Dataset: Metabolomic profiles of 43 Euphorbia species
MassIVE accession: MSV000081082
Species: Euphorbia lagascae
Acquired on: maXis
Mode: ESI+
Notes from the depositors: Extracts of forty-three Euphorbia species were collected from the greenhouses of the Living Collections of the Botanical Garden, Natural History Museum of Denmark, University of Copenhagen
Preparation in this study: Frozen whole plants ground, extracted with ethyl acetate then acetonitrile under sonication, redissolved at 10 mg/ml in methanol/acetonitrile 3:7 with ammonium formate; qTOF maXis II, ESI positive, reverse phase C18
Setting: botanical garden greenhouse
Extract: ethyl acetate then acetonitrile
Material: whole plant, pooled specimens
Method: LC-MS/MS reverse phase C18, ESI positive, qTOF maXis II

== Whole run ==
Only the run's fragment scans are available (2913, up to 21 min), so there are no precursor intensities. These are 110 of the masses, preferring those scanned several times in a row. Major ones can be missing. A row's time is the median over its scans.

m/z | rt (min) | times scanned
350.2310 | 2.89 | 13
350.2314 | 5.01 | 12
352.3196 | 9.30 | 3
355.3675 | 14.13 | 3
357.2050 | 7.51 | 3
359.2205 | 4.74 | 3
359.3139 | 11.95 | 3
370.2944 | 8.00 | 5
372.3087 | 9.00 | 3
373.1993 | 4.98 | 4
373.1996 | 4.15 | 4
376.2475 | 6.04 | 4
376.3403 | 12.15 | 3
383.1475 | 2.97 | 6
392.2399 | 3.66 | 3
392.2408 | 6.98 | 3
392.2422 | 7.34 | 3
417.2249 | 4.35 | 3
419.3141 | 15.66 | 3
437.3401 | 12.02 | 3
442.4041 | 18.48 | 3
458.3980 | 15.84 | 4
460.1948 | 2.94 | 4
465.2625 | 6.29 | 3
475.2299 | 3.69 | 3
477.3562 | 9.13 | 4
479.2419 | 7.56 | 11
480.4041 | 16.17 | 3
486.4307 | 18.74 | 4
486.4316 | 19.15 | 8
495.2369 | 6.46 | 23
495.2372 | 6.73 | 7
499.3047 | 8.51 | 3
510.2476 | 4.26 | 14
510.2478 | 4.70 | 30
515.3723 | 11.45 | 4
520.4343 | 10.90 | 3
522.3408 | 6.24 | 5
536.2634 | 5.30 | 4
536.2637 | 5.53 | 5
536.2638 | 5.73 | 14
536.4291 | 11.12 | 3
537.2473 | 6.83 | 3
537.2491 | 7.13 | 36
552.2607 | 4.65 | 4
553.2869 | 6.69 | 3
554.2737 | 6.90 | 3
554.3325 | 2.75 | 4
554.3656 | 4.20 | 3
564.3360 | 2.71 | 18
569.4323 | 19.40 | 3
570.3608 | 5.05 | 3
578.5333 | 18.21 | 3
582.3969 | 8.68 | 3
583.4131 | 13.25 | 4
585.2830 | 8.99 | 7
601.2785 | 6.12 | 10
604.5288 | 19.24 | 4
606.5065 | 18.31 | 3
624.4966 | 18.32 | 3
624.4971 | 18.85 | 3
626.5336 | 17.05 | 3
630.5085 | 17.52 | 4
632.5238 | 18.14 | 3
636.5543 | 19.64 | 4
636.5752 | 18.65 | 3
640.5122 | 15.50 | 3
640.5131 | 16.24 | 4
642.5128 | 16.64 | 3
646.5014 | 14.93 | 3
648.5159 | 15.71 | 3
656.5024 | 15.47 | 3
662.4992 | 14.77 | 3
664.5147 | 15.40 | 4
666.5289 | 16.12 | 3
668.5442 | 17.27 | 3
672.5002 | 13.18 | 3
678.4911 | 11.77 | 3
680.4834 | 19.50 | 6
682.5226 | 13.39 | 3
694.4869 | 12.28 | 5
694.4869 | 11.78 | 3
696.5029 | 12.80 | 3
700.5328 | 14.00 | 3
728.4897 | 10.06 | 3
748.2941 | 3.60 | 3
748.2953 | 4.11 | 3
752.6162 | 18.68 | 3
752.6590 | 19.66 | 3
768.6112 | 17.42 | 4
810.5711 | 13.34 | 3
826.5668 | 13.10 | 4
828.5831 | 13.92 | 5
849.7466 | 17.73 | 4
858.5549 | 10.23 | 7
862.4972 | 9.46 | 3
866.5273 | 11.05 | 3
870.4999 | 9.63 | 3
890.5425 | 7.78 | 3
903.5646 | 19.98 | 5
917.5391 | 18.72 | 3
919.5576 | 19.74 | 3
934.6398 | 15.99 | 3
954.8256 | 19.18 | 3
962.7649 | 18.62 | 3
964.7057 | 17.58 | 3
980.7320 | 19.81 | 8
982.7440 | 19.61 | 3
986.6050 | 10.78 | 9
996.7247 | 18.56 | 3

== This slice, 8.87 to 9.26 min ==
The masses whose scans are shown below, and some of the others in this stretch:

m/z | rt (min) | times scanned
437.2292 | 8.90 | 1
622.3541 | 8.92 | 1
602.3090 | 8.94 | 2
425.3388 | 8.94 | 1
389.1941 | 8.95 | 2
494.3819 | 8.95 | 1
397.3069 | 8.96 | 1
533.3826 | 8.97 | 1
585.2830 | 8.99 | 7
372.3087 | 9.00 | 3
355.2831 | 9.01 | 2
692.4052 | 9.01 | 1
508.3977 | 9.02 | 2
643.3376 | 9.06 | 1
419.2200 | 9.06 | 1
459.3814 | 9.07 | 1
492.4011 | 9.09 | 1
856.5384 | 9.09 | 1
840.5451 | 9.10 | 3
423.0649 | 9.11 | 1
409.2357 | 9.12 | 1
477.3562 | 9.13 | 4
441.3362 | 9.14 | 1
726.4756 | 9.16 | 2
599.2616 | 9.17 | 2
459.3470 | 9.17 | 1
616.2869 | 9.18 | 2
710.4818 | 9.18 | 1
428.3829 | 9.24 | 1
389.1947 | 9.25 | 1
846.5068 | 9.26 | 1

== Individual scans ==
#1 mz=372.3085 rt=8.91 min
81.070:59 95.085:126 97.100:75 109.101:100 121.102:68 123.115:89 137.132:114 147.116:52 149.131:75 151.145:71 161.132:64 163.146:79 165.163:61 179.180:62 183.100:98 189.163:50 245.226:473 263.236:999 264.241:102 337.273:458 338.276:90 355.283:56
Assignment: [M+NH4]+ of MG 18:2, C21H38O4.
Peak formulas, by exact mass: m/z 81.070 C6H9+; m/z 95.085 C7H11+; m/z 97.100 C7H13+; m/z 109.101 C8H13+; m/z 123.115 C9H15+; m/z 165.163 C12H21+; m/z 183.100 C10H15O3+; m/z 189.163 C14H21+; m/z 245.226 C18H29+; m/z 263.236 C18H31O+; m/z 355.283 C21H39O4+

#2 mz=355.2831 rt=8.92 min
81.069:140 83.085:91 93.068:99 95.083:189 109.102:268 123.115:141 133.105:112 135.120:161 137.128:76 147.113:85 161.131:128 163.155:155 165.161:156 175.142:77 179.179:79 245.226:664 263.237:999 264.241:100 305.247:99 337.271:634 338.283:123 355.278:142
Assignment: Appears at about the same time as scan 1, and the two masses fit one molecule, C21H38O4, as [M+NH4]+ there and [M+H]+ here. That would make the ion C21H39O4+.

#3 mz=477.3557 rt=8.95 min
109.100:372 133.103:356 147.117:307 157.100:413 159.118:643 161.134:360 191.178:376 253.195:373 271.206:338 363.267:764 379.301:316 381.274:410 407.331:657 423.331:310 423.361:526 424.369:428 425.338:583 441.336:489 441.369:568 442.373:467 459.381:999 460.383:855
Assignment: Best ion formula, uncertain: C29H49O5+.

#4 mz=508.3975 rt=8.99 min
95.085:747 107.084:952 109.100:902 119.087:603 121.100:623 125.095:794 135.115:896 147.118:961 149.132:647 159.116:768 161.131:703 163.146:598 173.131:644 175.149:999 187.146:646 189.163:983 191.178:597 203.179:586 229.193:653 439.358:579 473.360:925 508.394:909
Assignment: The ion is C30H54NO5+.
Peak formulas, by exact mass: m/z 95.085 C7H11+; m/z 107.084 C8H11+; m/z 109.100 C8H13+; m/z 125.095 C8H13O+; m/z 159.116 C12H15+; m/z 163.146 C12H19+; m/z 173.131 C13H17+; m/z 187.146 C14H19+; m/z 189.163 C14H21+; m/z 191.178 C14H23+; m/z 229.193 C17H25+; m/z 473.360 C30H49O4+; m/z 508.394 precursor

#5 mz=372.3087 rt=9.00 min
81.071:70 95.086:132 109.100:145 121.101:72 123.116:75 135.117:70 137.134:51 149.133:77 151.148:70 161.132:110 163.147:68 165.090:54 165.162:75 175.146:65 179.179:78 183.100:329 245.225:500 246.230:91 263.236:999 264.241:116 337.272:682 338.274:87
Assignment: Ion C21H42NO4+, likely [M+NH4]+ of C21H38O4; structure open.
Peak formulas, by exact mass: m/z 95.086 C7H11+; m/z 109.100 C8H13+; m/z 123.116 C9H15+; m/z 163.147 C12H19+; m/z 165.090 C10H13O2+; m/z 165.162 C12H21+; m/z 175.146 C13H19+; m/z 179.179 C13H23+; m/z 183.100 C10H15O3+; m/z 245.225 C18H29+; m/z 263.236 C18H31O+; m/z 337.272 C21H37O3+

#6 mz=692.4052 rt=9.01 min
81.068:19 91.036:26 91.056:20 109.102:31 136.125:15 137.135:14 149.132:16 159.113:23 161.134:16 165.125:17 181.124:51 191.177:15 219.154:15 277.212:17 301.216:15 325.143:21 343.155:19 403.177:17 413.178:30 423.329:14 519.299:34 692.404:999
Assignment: Small ions: 81.068 C6H9+. No confident formula. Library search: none.

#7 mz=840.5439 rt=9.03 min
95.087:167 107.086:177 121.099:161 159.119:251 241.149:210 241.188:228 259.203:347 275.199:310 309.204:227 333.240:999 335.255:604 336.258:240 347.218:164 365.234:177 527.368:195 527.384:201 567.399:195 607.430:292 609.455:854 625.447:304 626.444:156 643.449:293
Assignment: No confident formula. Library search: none.

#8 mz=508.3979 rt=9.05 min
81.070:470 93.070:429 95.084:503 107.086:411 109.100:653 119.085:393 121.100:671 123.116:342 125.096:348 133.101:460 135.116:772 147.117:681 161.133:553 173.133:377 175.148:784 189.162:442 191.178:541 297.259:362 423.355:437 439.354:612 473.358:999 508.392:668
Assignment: Precursor loses H2O + NH3 to 473.358. Small ions: 125.096 C8H13O+, 123.116 C9H15+, 119.085 C9H11+, 109.100 C8H13+, 95.084 C7H11+, 93.070 C7H9+. No confident formula. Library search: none.

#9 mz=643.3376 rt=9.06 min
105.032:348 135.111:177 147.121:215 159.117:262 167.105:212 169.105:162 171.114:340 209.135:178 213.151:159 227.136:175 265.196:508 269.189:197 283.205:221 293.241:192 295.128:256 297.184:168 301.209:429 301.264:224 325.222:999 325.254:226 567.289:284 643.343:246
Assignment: Best ion formula, uncertain: C38H47N2O7+. Another ion of the same compound would help confirm this.
Peak formulas, by exact mass: m/z 105.032 C7H5O+; m/z 167.105 C10H15O2+; m/z 227.136 C11H19N2O3+; m/z 269.189 C19H25O+; m/z 283.205 C20H27O+; m/z 293.241 C14H33N2O4+; m/z 301.209 C15H29N2O4+; m/z 325.222 C18H31NO4+•

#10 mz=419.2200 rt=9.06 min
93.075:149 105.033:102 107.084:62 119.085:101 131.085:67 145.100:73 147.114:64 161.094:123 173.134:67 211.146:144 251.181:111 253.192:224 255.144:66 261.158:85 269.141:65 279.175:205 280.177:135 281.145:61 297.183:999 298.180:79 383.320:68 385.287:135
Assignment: Small ions: 145.100 C11H13+, 131.085 C10H11+, 119.085 C9H11+, 107.084 C8H11+. No confident formula. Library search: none.

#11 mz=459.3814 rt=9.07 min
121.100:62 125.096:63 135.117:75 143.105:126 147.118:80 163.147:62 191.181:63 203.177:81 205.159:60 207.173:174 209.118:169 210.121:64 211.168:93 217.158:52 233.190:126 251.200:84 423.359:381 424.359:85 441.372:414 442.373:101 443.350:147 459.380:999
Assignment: The ion is C30H51O3+.
Peak formulas, by exact mass: m/z 125.096 C8H13O+; m/z 143.105 C8H15O2+; m/z 163.147 C12H19+; m/z 203.177 C15H23+; m/z 207.173 C14H23O+; m/z 211.168 C13H23O2+; m/z 251.200 C16H27O2+; m/z 423.359 C30H47O+; m/z 441.372 C30H49O2+; m/z 443.350 C29H47O3+; m/z 459.380 precursor

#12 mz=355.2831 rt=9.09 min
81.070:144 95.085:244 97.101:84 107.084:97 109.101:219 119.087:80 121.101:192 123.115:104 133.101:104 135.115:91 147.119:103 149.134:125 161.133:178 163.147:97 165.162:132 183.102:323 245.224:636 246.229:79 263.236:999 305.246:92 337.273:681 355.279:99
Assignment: Elutes with scan 1, and together they fit one molecule, C21H38O4, as [M+NH4]+ there and [M+H]+ here. That would make the ion C21H39O4+.
Peak formulas, by exact mass: m/z 95.085 C7H11+; m/z 97.101 C7H13+; m/z 123.115 C9H15+; m/z 163.147 C12H19+; m/z 165.162 C12H21+; m/z 245.224 C18H29+; m/z 263.236 C18H31O+; m/z 305.246 C20H33O2+; m/z 355.279 precursor

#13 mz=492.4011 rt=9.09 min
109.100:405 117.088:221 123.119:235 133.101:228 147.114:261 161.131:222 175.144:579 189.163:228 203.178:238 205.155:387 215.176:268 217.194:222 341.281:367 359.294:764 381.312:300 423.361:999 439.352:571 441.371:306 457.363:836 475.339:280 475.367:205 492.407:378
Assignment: The ion is C30H54NO4+.

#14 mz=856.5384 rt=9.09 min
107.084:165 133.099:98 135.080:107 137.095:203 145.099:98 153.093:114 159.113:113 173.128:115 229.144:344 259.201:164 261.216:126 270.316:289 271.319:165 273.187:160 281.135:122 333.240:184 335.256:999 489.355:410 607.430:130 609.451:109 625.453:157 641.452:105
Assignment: Best ion formula, uncertain: C45H78NO14+.
Peak formulas, by exact mass: m/z 107.084 C8H11+; m/z 135.080 C9H11O+; m/z 137.095 C9H13O+; m/z 145.099 C11H13+; m/z 229.144 C15H19NO+•; m/z 281.135 C15H21O5+; m/z 333.240 C21H33O3+; m/z 335.256 C21H35O3+; m/z 489.355 C30H49O5+; m/z 609.451 C32H65O10+; m/z 625.453 C35H63NO8+•

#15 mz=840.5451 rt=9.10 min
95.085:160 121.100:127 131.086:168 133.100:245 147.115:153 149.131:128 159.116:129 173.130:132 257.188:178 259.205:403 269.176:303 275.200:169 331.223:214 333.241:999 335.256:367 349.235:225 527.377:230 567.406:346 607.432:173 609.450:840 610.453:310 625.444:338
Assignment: Small ions: 173.130 C13H17+, 159.116 C12H15+, 95.085 C7H11+. No confident formula. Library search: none.

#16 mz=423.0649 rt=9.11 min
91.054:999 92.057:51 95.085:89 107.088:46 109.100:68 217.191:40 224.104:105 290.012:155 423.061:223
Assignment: Small ions: 109.100 C8H13+, 95.085 C7H11+, 91.054 C7H7+. Possible markers: 91.054 (benzyl or tropylium). No confident formula. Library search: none.

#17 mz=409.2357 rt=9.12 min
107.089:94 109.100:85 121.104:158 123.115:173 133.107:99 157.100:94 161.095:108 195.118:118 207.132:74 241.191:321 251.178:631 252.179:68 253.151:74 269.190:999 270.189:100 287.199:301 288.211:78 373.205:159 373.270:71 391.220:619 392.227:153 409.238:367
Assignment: Best ion formula, uncertain: C26H33O4+.

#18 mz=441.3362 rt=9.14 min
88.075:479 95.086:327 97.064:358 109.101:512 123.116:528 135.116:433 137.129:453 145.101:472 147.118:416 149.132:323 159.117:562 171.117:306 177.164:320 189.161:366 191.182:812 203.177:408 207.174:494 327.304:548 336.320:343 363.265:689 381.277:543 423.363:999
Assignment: Best ion formula, uncertain: C29H45O3+.

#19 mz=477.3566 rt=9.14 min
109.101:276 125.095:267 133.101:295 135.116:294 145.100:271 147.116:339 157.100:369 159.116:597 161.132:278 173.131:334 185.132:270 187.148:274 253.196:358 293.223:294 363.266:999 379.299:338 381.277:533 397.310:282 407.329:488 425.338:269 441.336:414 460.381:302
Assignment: Ion C29H49O5+, likely [M+H]+ of C29H48O5; structure open. Likely class: Steroids and steroid derivatives.
Peak formulas, by exact mass: m/z 109.101 C8H13+; m/z 125.095 C8H13O+; m/z 145.100 C11H13+; m/z 157.100 C12H13+; m/z 159.116 C12H15+; m/z 173.131 C13H17+; m/z 185.132 C14H17+; m/z 187.148 C14H19+; m/z 363.266 C26H35O+; m/z 379.299 C27H39O+; m/z 381.277 C26H37O2+

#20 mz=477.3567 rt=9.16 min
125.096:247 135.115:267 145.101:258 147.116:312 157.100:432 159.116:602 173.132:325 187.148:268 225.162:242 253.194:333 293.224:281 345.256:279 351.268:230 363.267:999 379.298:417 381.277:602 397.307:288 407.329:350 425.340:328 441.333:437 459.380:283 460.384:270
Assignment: Ion C29H49O5+, likely [M+H]+ of C29H48O5; structure open. Likely class: Steroids and steroid derivatives.
Peak formulas, by exact mass: m/z 125.096 C8H13O+; m/z 145.101 C11H13+; m/z 157.100 C12H13+; m/z 159.116 C12H15+; m/z 173.132 C13H17+; m/z 225.162 C17H21+; m/z 253.194 C19H25+; m/z 345.256 C26H33+; m/z 363.267 C26H35O+; m/z 379.298 C27H39O+; m/z 381.277 C26H37O2+; m/z 397.307 C27H41O2+; m/z 441.333 C29H45O3+

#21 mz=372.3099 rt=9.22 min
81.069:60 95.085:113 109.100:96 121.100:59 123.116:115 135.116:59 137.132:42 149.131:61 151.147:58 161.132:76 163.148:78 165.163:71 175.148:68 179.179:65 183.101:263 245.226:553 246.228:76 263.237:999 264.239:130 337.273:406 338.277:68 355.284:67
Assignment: The ion is C21H42NO4+.

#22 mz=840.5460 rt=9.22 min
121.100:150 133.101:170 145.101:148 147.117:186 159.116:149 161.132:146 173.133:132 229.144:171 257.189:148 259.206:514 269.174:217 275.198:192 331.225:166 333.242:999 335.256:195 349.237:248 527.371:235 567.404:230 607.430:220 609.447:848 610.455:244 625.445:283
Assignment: Small ions: 159.116 C12H15+. No confident formula. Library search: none.

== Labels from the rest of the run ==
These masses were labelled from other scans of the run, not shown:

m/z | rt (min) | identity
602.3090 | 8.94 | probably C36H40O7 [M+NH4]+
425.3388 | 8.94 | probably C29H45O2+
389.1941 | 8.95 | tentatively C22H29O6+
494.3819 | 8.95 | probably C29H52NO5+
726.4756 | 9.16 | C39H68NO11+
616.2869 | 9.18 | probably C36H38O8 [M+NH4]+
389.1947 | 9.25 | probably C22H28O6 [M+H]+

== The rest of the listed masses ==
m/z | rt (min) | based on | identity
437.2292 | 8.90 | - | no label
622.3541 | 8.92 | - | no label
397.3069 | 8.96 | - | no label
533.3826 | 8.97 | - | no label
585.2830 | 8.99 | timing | probably [M+H]+ of the molecule that gives 602.3090 (C36H40O7)
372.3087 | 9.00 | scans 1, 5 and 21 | MG 18:2, C21H38O4 [M+NH4]+
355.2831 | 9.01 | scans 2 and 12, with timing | probably [M+H]+ of the molecule that gives 372.3087 (MG 18:2)
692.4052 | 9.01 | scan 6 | no label
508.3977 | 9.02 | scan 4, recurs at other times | C30H54NO5+ (perhaps background, or a peak's tail)
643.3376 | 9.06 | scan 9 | tentatively C38H47N2O7+
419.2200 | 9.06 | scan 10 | no label
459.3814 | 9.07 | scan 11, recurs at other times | C30H51O3+ (perhaps background, or a peak's tail)
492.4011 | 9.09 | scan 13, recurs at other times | probably C30H54NO4+ (perhaps background, or a peak's tail)
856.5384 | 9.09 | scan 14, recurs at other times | tentatively C45H78NO14+ (perhaps background, or a peak's tail)
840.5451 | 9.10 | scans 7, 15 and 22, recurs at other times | no label (perhaps background, or a peak's tail)
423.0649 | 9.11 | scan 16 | no label
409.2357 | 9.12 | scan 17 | tentatively C26H33O4+
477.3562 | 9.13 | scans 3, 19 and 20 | probably C29H48O5 [M+H]+
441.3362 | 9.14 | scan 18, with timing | probably [M+H-2H2O]+ of the molecule that gives 477.3562 (C29H48O5)
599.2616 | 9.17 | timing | probably [M+H]+ of the molecule that gives 616.2869 (C36H38O8)
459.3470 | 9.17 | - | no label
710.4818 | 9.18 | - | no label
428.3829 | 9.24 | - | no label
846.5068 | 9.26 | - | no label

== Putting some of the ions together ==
- At 8.94 min, 2 masses probably come from one molecule, C36H40O7: 602.3090 [M+NH4]+ and 585.2830 [M+H]+.
- At 9.00 min, 2 masses probably come from one molecule, MG 18:2 (C21H38O4): 372.3087 [M+NH4]+ and 355.2831 [M+H]+.
- At 9.13 min, 2 masses probably come from one molecule, C29H48O5: 477.3562 [M+H]+ and 441.3362 [M+H-2H2O]+.
- At 9.18 min, 2 masses probably come from one molecule, C36H38O8: 616.2869 [M+NH4]+ and 599.2616 [M+H]+.